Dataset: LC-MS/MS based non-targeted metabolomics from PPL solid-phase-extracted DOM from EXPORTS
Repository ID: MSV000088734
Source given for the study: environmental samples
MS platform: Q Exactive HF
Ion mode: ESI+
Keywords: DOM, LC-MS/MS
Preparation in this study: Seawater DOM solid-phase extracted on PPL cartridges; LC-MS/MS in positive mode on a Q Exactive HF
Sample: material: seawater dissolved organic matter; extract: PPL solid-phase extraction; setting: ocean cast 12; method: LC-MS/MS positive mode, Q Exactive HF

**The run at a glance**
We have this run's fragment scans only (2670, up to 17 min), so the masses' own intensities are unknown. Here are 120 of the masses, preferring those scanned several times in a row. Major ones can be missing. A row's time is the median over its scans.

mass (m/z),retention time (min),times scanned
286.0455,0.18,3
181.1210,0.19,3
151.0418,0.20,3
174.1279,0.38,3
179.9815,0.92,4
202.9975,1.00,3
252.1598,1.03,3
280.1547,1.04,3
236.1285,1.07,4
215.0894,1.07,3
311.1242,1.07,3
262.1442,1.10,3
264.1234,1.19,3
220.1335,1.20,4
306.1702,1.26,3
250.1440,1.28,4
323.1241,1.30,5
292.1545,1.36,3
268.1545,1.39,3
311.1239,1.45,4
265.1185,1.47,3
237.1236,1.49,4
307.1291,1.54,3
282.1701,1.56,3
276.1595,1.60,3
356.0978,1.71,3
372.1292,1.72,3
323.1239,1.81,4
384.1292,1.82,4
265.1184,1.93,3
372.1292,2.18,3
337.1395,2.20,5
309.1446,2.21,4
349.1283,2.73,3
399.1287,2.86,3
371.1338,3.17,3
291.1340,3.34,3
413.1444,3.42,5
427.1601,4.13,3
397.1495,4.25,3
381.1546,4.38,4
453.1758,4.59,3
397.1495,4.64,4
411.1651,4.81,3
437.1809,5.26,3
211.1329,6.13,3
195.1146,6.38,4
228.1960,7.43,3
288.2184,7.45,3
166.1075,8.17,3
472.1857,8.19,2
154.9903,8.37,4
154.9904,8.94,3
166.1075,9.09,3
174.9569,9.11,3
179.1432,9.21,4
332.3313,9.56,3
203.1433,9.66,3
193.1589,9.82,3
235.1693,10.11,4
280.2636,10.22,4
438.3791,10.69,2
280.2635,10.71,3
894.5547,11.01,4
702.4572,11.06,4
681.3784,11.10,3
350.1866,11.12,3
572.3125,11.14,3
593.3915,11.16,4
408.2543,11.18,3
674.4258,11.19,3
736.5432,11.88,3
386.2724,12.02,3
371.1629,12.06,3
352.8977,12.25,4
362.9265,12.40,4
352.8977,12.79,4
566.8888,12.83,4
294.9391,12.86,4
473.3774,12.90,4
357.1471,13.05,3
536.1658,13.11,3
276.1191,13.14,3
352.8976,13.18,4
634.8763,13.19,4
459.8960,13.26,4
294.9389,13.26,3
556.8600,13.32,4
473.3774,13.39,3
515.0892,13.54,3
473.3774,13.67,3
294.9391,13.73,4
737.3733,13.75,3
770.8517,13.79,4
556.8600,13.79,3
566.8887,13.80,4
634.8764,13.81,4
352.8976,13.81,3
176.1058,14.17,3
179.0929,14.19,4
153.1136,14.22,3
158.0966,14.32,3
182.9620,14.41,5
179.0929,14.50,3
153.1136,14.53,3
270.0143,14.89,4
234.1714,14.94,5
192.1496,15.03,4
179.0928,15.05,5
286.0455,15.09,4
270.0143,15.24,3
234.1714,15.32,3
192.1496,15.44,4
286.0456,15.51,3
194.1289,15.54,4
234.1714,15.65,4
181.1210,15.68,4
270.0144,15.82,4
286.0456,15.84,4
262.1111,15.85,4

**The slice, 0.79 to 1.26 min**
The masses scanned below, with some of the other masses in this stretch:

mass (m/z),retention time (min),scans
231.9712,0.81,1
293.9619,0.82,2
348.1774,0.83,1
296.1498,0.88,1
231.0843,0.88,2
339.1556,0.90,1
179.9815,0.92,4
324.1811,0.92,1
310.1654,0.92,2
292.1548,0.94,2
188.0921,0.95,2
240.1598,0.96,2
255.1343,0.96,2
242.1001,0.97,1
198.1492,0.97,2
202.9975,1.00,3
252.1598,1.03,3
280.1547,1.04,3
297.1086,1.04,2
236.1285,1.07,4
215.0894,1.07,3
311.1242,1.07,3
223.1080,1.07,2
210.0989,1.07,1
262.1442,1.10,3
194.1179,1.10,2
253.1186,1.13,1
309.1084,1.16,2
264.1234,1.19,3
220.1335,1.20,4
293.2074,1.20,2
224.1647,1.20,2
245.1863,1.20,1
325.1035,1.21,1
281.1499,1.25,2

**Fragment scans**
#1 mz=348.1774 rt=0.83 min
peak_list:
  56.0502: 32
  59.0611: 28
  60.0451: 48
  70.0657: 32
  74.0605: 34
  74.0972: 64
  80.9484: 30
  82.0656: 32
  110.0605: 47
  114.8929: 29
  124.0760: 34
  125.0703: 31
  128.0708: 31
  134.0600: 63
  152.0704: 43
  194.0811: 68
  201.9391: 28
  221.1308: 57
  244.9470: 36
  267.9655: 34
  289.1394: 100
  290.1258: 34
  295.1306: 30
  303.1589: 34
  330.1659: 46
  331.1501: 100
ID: Best ion formula, uncertain: C14H26N3O7+. This scan alone may not settle the call.

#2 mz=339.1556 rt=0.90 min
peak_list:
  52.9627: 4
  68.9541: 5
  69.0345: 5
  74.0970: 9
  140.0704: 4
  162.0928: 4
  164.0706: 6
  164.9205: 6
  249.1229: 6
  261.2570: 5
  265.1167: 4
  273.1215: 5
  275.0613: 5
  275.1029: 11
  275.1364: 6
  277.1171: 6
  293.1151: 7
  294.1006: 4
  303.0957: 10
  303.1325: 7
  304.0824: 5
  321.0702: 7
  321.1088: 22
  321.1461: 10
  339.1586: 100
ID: Precursor loses H2O to 321.1461, C2H6O to 293.1151. Low-mass fragments fit 74.0970 C4H12N+.

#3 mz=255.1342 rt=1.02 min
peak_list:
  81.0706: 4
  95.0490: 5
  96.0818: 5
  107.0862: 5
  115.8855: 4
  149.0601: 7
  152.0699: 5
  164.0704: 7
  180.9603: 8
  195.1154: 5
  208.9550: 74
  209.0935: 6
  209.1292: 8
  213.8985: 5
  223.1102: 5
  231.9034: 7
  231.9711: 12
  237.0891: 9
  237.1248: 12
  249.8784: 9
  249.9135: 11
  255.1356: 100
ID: Best ion formula, uncertain: C12H19N2O4+. This scan alone may not settle the call.

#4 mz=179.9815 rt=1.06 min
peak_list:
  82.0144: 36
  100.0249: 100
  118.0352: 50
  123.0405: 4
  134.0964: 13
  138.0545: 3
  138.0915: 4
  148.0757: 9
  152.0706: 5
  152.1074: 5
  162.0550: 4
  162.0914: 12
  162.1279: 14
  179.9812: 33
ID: Precursor loses SO3 to 100.0249.

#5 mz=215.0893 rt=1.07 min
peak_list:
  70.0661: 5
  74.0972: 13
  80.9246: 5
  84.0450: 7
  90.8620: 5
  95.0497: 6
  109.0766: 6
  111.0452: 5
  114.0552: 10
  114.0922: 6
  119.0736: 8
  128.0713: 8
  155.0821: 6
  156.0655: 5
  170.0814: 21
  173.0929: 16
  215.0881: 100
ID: Low-mass fragments fit 173.0929 C7H13N2O3+, 170.0814 C8H12NO3+, 155.0821 C7H11N2O2+, 109.0766 C6H9N2+, 84.0450 C4H6NO+.

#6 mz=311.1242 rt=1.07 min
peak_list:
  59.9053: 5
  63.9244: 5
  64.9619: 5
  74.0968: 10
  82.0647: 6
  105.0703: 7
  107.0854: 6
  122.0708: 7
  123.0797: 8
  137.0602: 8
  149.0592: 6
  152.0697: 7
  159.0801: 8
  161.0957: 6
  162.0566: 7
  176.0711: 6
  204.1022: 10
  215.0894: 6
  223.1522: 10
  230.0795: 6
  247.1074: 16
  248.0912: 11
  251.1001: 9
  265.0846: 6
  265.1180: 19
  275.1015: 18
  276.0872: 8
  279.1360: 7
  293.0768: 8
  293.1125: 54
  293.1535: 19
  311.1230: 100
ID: Precursor loses H2O + NH3 to 276.0872. Low-mass fragments fit 137.0602 C8H9O2+, 105.0703 C8H9+, 74.0968 C4H12N+.

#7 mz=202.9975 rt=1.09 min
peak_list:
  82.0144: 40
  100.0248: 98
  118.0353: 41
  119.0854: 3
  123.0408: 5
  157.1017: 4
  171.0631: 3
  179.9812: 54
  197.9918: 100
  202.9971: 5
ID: Reads as magnesium adduct ion (MgC4H7N2O4S+). (p = 0.50)

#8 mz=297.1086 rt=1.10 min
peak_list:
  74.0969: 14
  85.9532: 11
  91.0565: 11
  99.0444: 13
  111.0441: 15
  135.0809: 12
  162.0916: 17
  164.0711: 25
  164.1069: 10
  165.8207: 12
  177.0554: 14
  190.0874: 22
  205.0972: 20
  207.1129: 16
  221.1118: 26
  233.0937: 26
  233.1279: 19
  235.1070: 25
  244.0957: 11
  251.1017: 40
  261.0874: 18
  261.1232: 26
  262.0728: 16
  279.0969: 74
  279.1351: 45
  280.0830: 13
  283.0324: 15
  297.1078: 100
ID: C13H17N2O6+; most likely C13H16N2O6 as [M+H]+. No structure assigned.

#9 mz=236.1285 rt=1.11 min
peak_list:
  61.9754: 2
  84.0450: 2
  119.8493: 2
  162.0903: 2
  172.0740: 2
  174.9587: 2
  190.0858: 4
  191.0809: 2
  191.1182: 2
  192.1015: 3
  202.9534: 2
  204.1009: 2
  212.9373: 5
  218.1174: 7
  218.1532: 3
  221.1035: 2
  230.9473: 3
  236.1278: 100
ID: Best ion formula, uncertain: C13H18NO3+.

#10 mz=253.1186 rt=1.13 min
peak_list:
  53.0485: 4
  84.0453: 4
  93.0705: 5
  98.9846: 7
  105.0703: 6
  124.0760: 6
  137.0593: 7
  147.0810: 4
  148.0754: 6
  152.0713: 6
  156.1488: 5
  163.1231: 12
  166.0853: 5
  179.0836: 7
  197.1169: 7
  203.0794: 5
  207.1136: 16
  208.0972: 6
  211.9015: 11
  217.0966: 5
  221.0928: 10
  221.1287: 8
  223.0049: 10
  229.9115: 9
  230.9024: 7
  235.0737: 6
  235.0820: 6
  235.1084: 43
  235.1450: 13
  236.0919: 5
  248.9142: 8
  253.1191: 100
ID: C12H17N2O4+; most likely C12H16N2O4 as [M+H]+. No structure assigned. (p = 0.79).
Fragment ions: 84.0453: C4H6NO+ (loss of C8H11NO3); 93.0705: C7H9+ (loss of C5H8N2O4); 105.0703: C8H9+ (loss of C4H8N2O4); 124.0760: C7H10NO+ (loss of C5H7NO3); 137.0593: C8H9O2+ (loss of C4H8N2O2); 147.0810: C10H11O+ (loss of C2H6N2O3); 148.0754: C9H10NO+ (loss of C3H7NO3); 152.0713: C8H10NO2+ (loss of C4H7NO2); 163.1231: C10H15N2+ (loss of C2H2O4); 207.1136: C11H15N2O2+ (loss of CH2O2); 208.0972: C11H14NO3+ (loss of CH3NO); 221.0928: C11H13N2O3+ (loss of CH4O); 235.1084: C12H15N2O3+ (loss of H2O); 236.0919: C12H14NO4+ (loss of NH3); 253.1191: precursor
Candidates for C12H16N2O4 [M+H]+, with the chance of each: 3-ethyl-2,5-pyrazinedipropanoic acid, CCc1nc(CCC(=O)O)cnc1CCC(=O)O: 0.09; 3-Hydroxyhexobarbital, CN1C(=O)N(O)C(=O)C(C)(C2=CCCCC2)C1=O: 0.04; none of these: 0.87

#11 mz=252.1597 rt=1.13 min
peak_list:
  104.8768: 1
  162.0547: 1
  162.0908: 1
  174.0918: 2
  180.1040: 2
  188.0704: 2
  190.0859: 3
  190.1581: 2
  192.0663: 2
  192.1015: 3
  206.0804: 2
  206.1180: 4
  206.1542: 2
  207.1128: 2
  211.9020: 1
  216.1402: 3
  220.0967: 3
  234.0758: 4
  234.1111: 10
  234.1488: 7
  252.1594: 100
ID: Best ion formula, uncertain: C14H22NO3+.

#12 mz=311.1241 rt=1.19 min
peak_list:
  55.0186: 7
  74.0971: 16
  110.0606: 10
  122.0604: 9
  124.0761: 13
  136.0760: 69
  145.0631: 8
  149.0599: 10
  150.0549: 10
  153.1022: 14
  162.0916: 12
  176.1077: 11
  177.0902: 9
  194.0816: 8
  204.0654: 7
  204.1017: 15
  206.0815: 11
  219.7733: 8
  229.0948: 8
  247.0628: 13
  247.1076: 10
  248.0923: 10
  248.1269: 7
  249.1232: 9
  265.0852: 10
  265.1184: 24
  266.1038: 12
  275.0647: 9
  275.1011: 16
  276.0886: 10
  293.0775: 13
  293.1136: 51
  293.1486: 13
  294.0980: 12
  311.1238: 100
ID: C14H19N2O6+; most likely C14H18N2O6 as [M+H]+. No structure assigned. (p = 0.84).
Fragment ions: 55.0186: C3H3O+; 74.0971: C4H12N+; 110.0606: C6H8NO+; 122.0604: C7H8NO+ (loss of C7H11NO5); 124.0761: C7H10NO+ (loss of C7H9NO5); 136.0760: C8H10NO+ (loss of C6H9NO5); 149.0599: C9H9O2+ (loss of C5H10N2O4); 150.0549: C8H8NO2+ (loss of C6H11NO4); 153.1022: C8H13N2O+ (loss of C6H6O5); 162.0916: C10H12NO+ (loss of C4H7NO5); 176.1077: C11H14NO+ (loss of C3H5NO5); 194.0816: C10H12NO3+ (loss of C4H7NO3); 204.0654: C11H10NO3+ (loss of C3H9NO3); 206.0815: C11H12NO3+ (loss of C3H7NO3); 229.0948: C10H15NO5+•; 248.0923: C13H14NO4+ (loss of CH5NO2); 265.1184: C13H17N2O4+ (loss of CH2O2); 266.1038: C13H16NO5+ (loss of CH3NO); 276.0886: C14H14NO5+ (loss of H2O + NH3); 293.1136: C14H17N2O5+ (loss of H2O); 294.0980: C14H16NO6+ (loss of NH3); 311.1238: precursor
Candidates for C14H18N2O6 [M+H]+, with the chance of each: tyrosylglutamic acid, NC(Cc1ccc(O)cc1)C(=O)NC(CCC(=O)O)C(=O)O: 0.06; Glutamyltyrosine, NC(CCC(=O)NC(Cc1ccc(O)cc1)C(=O)O)C(=O)O: 0.04; none of these: 0.90

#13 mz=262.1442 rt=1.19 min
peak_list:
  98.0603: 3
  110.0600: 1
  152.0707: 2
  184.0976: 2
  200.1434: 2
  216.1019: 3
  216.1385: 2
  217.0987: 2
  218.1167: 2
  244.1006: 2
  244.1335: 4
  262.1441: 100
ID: Best ion formula, uncertain: C15H20NO3+. (p = 0.83).
Fragment ions: 98.0603: C5H8NO+ (loss of C10H12O2); 110.0600: C6H8NO+ (loss of C9H12O2); 152.0707: C8H10NO2+ (loss of C7H10O); 184.0976: C9H14NO3+ (loss of C6H6); 200.1434: C14H18N+ (loss of CH2O3); 216.1019: C13H14NO2+ (loss of C2H6O); 216.1385: C14H18NO+ (loss of CH2O2); 244.1335: C15H18NO2+ (loss of H2O); 262.1441: precursor

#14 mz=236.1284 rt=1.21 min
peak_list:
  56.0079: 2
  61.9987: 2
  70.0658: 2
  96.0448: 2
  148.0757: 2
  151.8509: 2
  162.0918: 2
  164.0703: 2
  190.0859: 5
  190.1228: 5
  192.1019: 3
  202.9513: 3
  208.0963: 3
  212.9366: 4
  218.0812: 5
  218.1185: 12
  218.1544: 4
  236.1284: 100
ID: Best ion formula, uncertain: C13H18NO3+. (p = 0.89).
Fragment ions: 70.0658: C4H8N+ (loss of C9H10O3); 96.0448: C5H6NO+ (loss of C8H12O2); 148.0757: C9H10NO+ (loss of C4H8O2); 162.0918: C10H12NO+ (loss of C3H6O2); 164.0703: C9H10NO2+ (loss of C4H8O); 190.1228: C12H16NO+ (loss of CH2O2); 192.1019: C11H14NO2+ (loss of C2H4O); 218.1185: C13H16NO2+ (loss of H2O); 236.1284: precursor
Candidates for C13H17NO3 [M+H]+, with the chance of each: Virosine B, O=C1C=C2CC3C(O)CC2(O1)C1CCCCN31: 0.12; none of these: 0.88

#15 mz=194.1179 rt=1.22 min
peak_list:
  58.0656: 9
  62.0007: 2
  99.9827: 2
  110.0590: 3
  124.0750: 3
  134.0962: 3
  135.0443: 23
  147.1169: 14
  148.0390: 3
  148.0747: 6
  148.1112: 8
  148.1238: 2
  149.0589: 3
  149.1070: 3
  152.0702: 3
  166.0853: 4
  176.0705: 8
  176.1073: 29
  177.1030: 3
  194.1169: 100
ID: C11H16NO2+; most likely C11H15NO2 as [M+H]+. No structure assigned. This scan alone may not settle the call. (p = 0.79).
Fragment ions: 58.0656: C3H8N+ (loss of C8H8O2); 134.0962: C9H12N+ (loss of C2H4O2); 135.0443: C8H7O2+ (loss of C3H9N); 152.0702: C8H10NO2+ (loss of C3H6); 176.1073: C11H14NO+ (loss of H2O); 194.1169: precursor

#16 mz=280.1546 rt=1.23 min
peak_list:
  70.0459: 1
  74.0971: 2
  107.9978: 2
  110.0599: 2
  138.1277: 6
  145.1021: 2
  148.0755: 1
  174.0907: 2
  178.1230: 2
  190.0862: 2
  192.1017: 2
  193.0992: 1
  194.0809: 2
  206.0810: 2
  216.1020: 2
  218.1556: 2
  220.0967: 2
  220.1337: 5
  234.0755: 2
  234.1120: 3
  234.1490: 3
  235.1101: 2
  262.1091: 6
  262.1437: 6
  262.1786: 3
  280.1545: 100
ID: Ion formula C15H22NO4+; adduct and structure open. (p = 0.98).
Fragment ions: 74.0971: C4H12N+; 110.0599: C6H8NO+ (loss of C9H14O3); 138.1277: C9H16N+ (loss of C6H6O4); 145.1021: C11H13+ (loss of C4H9NO4); 148.0755: C9H10NO+ (loss of C6H12O3); 178.1230: C11H16NO+ (loss of C4H6O3); 190.0862: C11H12NO2+ (loss of C4H10O2); 192.1017: C11H14NO2+ (loss of C4H8O2); 206.0810: C11H12NO3+ (loss of C4H10O); 216.1020: C13H14NO2+; 218.1556: C14H20NO+ (loss of CH2O3); 220.0967: C12H14NO3+ (loss of C3H8O); 220.1337: C13H18NO2+ (loss of C2H4O2); 234.1490: C14H20NO2+ (loss of CH2O2); 280.1545: precursor

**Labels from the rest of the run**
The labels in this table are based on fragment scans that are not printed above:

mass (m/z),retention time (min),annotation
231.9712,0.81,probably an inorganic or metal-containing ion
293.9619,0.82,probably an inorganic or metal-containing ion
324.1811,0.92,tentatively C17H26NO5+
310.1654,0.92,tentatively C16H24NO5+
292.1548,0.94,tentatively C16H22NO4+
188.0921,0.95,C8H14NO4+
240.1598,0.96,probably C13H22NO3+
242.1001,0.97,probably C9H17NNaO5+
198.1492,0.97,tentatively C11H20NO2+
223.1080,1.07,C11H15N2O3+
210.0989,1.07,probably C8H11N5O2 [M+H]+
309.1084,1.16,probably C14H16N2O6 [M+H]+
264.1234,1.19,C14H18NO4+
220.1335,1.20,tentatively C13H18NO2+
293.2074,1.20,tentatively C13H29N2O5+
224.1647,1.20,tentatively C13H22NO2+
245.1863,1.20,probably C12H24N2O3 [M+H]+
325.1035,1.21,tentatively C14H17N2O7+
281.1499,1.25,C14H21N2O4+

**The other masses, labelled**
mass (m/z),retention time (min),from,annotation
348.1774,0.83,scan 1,tentatively C14H26N3O7+
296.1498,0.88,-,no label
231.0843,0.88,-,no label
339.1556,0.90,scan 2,no label
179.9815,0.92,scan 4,no label
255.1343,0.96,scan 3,tentatively C12H19N2O4+
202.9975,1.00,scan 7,probably a magnesium adduct ion
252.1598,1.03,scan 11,tentatively C14H22NO3+
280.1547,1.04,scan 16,C15H22NO4+
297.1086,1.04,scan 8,probably C13H16N2O6 [M+H]+
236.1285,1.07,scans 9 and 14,tentatively C13H18NO3+
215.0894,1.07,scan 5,no label
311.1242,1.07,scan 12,probably C14H18N2O6 [M+H]+
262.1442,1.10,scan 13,tentatively C15H20NO3+
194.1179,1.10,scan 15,probably C11H15NO2 [M+H]+
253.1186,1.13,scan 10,probably C12H16N2O4 [M+H]+